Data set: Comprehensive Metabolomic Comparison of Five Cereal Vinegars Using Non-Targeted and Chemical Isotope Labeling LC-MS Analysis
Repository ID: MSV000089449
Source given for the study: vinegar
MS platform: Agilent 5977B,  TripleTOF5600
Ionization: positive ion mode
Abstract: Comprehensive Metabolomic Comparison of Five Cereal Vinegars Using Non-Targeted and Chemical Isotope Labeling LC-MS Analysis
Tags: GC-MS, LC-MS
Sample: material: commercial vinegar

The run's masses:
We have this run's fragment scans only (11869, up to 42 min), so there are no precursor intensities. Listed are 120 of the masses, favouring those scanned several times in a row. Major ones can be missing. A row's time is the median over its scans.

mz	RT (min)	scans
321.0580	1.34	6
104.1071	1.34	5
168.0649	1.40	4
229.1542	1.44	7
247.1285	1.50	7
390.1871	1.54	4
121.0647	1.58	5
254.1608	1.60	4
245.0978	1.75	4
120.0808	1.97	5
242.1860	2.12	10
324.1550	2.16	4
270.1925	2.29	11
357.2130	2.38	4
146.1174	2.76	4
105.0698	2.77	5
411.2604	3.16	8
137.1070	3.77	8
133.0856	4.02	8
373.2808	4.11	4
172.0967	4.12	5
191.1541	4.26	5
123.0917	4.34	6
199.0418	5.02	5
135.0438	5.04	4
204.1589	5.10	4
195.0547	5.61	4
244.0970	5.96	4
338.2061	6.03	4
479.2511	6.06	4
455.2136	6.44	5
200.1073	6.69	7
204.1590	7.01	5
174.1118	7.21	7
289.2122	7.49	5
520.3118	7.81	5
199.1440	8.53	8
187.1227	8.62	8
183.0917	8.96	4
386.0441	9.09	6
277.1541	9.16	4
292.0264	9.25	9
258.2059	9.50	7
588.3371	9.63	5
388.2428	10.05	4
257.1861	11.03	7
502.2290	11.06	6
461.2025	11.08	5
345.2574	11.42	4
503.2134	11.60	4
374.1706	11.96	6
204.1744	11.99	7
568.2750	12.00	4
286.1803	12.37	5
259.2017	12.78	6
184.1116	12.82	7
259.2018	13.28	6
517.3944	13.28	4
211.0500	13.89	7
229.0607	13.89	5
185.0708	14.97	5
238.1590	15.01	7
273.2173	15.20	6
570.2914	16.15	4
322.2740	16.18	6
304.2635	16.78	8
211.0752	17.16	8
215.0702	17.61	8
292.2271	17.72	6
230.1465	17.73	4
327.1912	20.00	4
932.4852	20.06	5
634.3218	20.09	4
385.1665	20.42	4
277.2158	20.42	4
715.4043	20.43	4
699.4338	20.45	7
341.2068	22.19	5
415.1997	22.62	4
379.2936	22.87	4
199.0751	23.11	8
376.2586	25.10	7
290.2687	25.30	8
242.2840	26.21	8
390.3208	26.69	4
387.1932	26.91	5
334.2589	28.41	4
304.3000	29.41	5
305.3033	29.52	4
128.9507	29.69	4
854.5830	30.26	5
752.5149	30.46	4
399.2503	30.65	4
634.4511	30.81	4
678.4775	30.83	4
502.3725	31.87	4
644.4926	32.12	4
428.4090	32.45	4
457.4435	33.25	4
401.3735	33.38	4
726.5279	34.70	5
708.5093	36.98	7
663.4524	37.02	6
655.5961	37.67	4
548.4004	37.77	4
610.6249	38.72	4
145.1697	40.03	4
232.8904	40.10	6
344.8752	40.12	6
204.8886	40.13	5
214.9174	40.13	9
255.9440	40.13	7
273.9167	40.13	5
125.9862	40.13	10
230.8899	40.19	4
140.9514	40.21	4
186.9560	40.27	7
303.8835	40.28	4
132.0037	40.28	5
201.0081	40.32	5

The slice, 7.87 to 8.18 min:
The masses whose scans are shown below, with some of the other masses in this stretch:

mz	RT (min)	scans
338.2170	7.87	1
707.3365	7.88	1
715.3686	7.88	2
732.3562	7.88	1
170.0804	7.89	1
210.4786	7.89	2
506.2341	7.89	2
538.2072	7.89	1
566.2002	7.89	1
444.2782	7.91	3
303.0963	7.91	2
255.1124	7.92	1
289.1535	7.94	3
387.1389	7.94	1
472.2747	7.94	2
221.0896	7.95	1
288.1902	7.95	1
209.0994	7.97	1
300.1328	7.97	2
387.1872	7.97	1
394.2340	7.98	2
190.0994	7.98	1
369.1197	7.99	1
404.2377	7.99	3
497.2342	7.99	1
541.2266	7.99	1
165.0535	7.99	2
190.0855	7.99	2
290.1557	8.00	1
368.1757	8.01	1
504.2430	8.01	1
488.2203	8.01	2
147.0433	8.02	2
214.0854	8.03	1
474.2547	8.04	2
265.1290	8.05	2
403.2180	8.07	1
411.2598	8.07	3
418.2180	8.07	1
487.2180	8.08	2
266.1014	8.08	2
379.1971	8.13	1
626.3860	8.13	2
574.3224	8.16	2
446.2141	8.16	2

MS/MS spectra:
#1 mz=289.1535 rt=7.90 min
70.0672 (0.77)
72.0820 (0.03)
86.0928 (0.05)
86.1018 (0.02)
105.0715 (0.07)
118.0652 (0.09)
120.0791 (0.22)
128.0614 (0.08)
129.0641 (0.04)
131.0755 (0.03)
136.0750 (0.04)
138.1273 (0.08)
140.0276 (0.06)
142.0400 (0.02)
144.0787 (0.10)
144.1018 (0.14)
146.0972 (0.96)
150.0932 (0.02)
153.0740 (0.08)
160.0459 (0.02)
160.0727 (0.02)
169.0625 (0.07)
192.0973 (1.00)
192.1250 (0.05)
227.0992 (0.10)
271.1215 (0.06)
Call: By mass alone: 146.0972 C10H12N+, 118.0652 C8H8N+.

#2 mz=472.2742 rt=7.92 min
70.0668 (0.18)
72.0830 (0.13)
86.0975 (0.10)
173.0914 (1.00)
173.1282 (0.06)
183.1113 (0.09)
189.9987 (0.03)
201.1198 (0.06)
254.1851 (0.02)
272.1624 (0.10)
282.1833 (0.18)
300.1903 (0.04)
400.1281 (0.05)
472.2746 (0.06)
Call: Ion C21H38N5O7+, likely [M+H]+ of C21H37N5O7; structure open. Class: Polypeptides.
Chance of each structure for C21H37N5O7 [M+H]+:
CC(C)C(NC(=O)C(N)C(C)O)C(=O)NC(C(=O)N1CCCC1C(=O)NCC(=O)O)C(C)C 6%
CC(C)C(N)C(=O)NC(C(=O)NC(C(=O)N1CCCC1C(=O)NCC(=O)O)C(C)C)C(C)O (in silico) 5%
CCC(C)C(N)C(=O)NC(CO)C(=O)NC(C(=O)N1CCCC1C(=O)NCC(=O)O)C(C)C (in silico) 4%
other 85%
Peak assignments:
m/z 86.0975 C5H12N+
m/z 173.0914 C7H13N2O3+
m/z 173.1282 C8H17N2O2+
m/z 472.2746 C21H38N5O7+ (precursor)

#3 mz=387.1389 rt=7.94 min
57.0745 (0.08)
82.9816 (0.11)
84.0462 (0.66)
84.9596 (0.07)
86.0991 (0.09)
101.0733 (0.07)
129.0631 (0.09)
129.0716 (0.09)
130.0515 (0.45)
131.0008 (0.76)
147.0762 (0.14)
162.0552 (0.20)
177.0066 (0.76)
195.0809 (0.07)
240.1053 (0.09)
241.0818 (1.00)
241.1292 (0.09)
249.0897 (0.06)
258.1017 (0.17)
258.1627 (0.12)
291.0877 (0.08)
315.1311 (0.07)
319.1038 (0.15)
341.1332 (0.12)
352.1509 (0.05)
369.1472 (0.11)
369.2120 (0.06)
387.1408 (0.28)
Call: Losses from the precursor: CH2O2 to 341.1332, C6H10O4 to 241.0818.

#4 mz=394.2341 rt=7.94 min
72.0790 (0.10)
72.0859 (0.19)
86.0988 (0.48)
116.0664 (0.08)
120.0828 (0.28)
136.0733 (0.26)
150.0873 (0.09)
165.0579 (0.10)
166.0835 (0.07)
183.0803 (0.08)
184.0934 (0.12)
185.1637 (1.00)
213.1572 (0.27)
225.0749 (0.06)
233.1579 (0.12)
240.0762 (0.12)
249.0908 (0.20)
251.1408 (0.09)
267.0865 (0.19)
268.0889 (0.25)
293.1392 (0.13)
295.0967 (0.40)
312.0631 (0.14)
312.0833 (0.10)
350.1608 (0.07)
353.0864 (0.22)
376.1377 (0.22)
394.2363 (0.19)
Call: Best ion formula, uncertain: C20H32N3O5+.

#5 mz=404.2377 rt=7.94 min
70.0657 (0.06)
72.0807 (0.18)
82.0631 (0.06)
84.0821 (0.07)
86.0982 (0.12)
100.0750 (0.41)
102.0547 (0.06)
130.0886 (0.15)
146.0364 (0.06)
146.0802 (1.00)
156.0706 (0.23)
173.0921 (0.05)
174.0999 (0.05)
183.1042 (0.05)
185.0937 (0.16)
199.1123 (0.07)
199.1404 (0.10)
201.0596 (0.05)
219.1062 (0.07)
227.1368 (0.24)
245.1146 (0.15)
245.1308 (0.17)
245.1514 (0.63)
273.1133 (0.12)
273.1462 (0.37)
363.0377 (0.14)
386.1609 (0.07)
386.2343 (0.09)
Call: By mass alone: 146.0802 C6H12NO3+, 102.0547 C4H8NO2+, 84.0821 C5H10N+, 72.0807 C4H10N+, 70.0657 C4H8N+.

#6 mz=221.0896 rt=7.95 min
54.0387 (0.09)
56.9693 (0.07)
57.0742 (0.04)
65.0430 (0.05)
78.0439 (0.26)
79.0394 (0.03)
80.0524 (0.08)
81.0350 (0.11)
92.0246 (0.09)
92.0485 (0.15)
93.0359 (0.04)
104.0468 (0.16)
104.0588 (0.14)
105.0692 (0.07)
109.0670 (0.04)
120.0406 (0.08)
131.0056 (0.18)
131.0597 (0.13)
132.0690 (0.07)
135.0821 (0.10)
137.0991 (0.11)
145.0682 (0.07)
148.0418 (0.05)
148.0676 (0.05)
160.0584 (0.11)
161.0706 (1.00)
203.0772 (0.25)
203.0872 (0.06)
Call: Ion C9H14N2NaO3+, likely [M+Na]+ of C9H14N2O3; structure open.
Peak assignments:
m/z 92.0485 C6H6N+ loss of C3H8NNaO3
m/z 104.0468 C5H7NNa+ loss of C4H7NO3
m/z 105.0692 C8H9+ loss of CH5N2NaO3
m/z 131.0597 C8H7N2+
m/z 161.0706 C9H9N2O+

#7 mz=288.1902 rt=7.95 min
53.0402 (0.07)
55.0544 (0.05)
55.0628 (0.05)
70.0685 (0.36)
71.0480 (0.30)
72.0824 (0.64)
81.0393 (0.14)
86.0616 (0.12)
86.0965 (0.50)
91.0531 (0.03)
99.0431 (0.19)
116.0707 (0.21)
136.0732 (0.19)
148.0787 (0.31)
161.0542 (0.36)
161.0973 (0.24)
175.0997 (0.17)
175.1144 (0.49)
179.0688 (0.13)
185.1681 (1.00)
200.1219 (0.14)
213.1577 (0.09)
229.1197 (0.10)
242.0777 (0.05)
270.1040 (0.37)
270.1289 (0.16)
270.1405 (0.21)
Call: By mass alone: 116.0707 C5H10NO2+, 86.0965 C5H12N+.

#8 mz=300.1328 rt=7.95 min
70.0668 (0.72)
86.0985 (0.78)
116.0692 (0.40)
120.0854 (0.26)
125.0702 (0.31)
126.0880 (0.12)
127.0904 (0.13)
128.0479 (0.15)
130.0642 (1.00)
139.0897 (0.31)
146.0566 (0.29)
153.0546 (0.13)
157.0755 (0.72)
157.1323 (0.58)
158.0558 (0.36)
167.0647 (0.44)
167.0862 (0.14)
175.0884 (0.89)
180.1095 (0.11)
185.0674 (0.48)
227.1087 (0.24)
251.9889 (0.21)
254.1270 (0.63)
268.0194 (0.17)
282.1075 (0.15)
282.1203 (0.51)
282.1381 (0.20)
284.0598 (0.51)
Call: Losses from the precursor: CH2O2 to 254.1270.

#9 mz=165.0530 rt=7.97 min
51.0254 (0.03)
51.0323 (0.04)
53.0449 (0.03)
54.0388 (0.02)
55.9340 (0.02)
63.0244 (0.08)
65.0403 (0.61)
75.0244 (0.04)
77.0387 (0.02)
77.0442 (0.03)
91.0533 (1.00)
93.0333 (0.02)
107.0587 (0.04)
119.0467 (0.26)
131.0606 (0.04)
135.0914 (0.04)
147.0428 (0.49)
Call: Losses from the precursor: H2O to 147.0428, CH2O2 to 119.0467, C2H2O3 to 91.0533.

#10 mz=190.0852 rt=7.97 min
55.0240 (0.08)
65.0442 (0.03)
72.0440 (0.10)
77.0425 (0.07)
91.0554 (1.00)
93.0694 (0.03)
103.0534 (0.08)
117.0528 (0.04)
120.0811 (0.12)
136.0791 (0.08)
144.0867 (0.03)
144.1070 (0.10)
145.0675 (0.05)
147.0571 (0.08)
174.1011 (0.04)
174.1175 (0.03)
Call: Ion C11H12NO2+, likely [M+H]+ of C11H11NO2; structure open. This scan alone may not settle the call.
Peak assignments:
m/z 72.0440 C3H6NO+ loss of C8H6O
m/z 91.0554 C7H7+ loss of C4H5NO2
m/z 103.0534 C8H7+ loss of C3H5NO2
m/z 120.0811 C8H10N+ loss of C3H2O2

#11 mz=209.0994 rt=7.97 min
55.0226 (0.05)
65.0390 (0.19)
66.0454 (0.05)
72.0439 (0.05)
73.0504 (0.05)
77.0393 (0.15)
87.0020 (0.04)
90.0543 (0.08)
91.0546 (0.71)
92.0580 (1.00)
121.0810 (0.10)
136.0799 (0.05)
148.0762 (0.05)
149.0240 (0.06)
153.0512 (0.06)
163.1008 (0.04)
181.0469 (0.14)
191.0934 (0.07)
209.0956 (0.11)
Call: By mass alone: 91.0546 C7H7+, 90.0543 C3H8NO2+, 77.0393 C6H5+, 72.0439 C3H6NO+, 65.0390 C5H5+.

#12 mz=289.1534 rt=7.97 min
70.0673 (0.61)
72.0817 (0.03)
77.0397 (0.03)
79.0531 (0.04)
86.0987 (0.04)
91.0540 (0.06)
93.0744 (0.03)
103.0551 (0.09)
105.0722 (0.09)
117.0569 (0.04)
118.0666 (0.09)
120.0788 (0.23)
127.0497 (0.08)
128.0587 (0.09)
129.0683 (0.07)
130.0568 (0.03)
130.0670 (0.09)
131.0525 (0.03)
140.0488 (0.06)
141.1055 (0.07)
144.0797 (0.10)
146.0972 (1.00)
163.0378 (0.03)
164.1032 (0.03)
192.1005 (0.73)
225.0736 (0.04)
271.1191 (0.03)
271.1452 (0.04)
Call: Ion C16H21N2O3+, likely [M+H]+ of C16H20N2O3; structure open. Class: Carboxylic acids and derivatives.
Peak assignments:
m/z 79.0531 C6H7+
m/z 91.0540 C7H7+ loss of C9H14N2O3
m/z 103.0551 C8H7+ loss of C8H14N2O3
m/z 127.0497 C5H7N2O2+ loss of C11H14O
m/z 140.0488 C10H6N+ loss of C6H15NO3
m/z 144.0797 C10H10N+ loss of C6H11NO3
m/z 146.0972 C10H12N+ loss of C6H9NO3
m/z 192.1005 C11H14NO2+ loss of C5H7NO

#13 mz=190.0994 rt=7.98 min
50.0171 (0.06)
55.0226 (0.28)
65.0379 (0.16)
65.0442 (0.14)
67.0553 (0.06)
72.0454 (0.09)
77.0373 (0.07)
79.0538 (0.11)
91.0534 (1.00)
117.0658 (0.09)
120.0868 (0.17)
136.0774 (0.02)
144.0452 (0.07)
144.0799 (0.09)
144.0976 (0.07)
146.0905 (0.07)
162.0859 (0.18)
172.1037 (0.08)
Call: By mass alone: 72.0454 C3H6NO+, 67.0553 C5H7+.

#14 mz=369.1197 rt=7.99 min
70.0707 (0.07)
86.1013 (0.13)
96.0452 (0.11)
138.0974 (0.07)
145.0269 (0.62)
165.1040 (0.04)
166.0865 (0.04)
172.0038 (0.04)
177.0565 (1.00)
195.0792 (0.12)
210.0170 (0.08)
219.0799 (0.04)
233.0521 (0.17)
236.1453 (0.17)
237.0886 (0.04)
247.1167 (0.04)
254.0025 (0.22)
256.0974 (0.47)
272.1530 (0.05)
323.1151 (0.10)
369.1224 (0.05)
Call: Losses from the precursor: CH2O2 to 323.1151. By mass alone: 96.0452 C5H6NO+.

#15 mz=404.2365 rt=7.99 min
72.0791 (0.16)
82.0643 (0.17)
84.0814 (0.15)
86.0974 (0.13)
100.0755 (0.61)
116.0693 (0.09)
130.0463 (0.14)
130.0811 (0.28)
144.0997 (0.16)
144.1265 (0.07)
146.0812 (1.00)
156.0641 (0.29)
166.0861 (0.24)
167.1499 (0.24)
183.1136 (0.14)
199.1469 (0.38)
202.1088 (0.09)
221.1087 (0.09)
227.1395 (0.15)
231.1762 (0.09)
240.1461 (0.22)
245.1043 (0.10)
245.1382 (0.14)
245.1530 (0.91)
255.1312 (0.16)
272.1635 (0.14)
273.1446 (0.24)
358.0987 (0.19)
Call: By mass alone: 146.0812 C6H12NO3+, 86.0974 C5H12N+, 84.0814 C5H10N+.

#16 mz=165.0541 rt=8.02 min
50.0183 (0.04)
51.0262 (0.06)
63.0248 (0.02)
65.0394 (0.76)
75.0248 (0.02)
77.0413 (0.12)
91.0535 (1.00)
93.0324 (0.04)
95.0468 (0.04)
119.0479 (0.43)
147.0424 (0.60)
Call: Losses from the precursor: CH2O2 to 119.0479, C2H2O3 to 91.0535. By mass alone: 65.0394 C5H5+.

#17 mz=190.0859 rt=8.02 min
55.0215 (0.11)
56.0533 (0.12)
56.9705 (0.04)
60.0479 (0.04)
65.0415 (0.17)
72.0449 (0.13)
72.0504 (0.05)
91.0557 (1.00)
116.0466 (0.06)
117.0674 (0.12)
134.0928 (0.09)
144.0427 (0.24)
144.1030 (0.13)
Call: Ion C11H12NO2+, likely [M+H]+ of C11H11NO2; structure open.

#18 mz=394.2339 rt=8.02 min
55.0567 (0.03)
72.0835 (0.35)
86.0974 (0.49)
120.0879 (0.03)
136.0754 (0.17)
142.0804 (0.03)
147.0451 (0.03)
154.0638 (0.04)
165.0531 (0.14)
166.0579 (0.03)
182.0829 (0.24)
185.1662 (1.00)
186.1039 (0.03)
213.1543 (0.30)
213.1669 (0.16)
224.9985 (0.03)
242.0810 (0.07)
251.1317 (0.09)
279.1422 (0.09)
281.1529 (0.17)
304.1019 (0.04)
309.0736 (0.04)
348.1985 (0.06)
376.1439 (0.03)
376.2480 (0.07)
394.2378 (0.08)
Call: Ion C20H32N3O5+, likely [M+H]+ of C20H31N3O5; structure open.
Chance of each structure for C20H31N3O5 [M+H]+:
Ile-Val-Tyr, CCC(C)C(N)C(=O)NC(C(=O)NC(Cc1ccc(O)cc1)C(=O)O)C(C)C 6%
Val-Ile-Tyr, CCC(C)C(NC(=O)C(N)C(C)C)C(=O)NC(Cc1ccc(O)cc1)C(=O)O 5%
other 89%
Peak assignments:
m/z 86.0974 C5H12N+
m/z 136.0754 C8H10NO+
m/z 185.1662 C10H21N2O+
m/z 281.1529 C19H21O2+
m/z 394.2378 C20H32N3O5+ (precursor)

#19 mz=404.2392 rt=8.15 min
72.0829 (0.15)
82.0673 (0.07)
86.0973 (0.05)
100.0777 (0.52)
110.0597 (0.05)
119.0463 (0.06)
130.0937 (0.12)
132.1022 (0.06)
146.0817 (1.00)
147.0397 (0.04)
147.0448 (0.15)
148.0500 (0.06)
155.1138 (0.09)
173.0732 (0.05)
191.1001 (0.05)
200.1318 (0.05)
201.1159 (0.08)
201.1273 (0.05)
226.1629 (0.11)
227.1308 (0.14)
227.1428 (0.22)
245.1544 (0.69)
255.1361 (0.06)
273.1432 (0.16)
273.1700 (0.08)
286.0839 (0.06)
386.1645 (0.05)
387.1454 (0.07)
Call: By mass alone: 146.0817 C6H12NO3+, 86.0973 C5H12N+.

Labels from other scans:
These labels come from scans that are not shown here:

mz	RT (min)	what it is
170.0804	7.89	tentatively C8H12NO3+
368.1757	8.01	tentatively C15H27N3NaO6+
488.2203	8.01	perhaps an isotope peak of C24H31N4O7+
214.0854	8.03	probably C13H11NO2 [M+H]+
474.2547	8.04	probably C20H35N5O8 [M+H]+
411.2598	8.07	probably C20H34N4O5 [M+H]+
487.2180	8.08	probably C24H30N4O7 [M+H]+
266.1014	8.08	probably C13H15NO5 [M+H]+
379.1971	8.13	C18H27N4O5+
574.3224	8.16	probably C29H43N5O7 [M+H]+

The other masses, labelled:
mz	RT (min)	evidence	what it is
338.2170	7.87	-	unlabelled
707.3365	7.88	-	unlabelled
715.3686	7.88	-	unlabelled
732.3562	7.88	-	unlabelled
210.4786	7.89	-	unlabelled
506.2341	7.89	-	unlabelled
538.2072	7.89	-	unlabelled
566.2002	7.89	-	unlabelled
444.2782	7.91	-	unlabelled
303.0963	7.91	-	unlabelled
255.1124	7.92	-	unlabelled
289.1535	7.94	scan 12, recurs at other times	probably C16H20N2O3 [M+H]+ (perhaps background, or a peak's tail)
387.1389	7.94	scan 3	unlabelled
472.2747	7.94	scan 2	probably C21H37N5O7 [M+H]+
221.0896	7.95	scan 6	probably C9H14N2O3 [M+Na]+
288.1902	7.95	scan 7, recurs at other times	unlabelled (perhaps background, or a peak's tail)
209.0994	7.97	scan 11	unlabelled
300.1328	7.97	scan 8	unlabelled
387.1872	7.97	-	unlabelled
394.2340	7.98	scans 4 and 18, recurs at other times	probably C20H31N3O5 [M+H]+ (perhaps background, or a peak's tail)
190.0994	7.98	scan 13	unlabelled
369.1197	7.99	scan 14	unlabelled
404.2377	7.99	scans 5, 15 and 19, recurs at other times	unlabelled (perhaps background, or a peak's tail)
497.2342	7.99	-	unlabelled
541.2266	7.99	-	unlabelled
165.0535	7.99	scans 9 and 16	unlabelled
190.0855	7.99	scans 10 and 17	probably C11H11NO2 [M+H]+
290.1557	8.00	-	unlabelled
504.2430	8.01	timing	probably [M+NH4]+ of the molecule that gives 487.2180 (C24H30N4O7)
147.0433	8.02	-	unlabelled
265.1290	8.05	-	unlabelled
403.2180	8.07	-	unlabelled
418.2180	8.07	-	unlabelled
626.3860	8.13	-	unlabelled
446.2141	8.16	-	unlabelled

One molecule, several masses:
- At 8.08 min, 2 masses probably come from one molecule, C24H30N4O7: 487.2180 [M+H]+ and 504.2430 [M+NH4]+.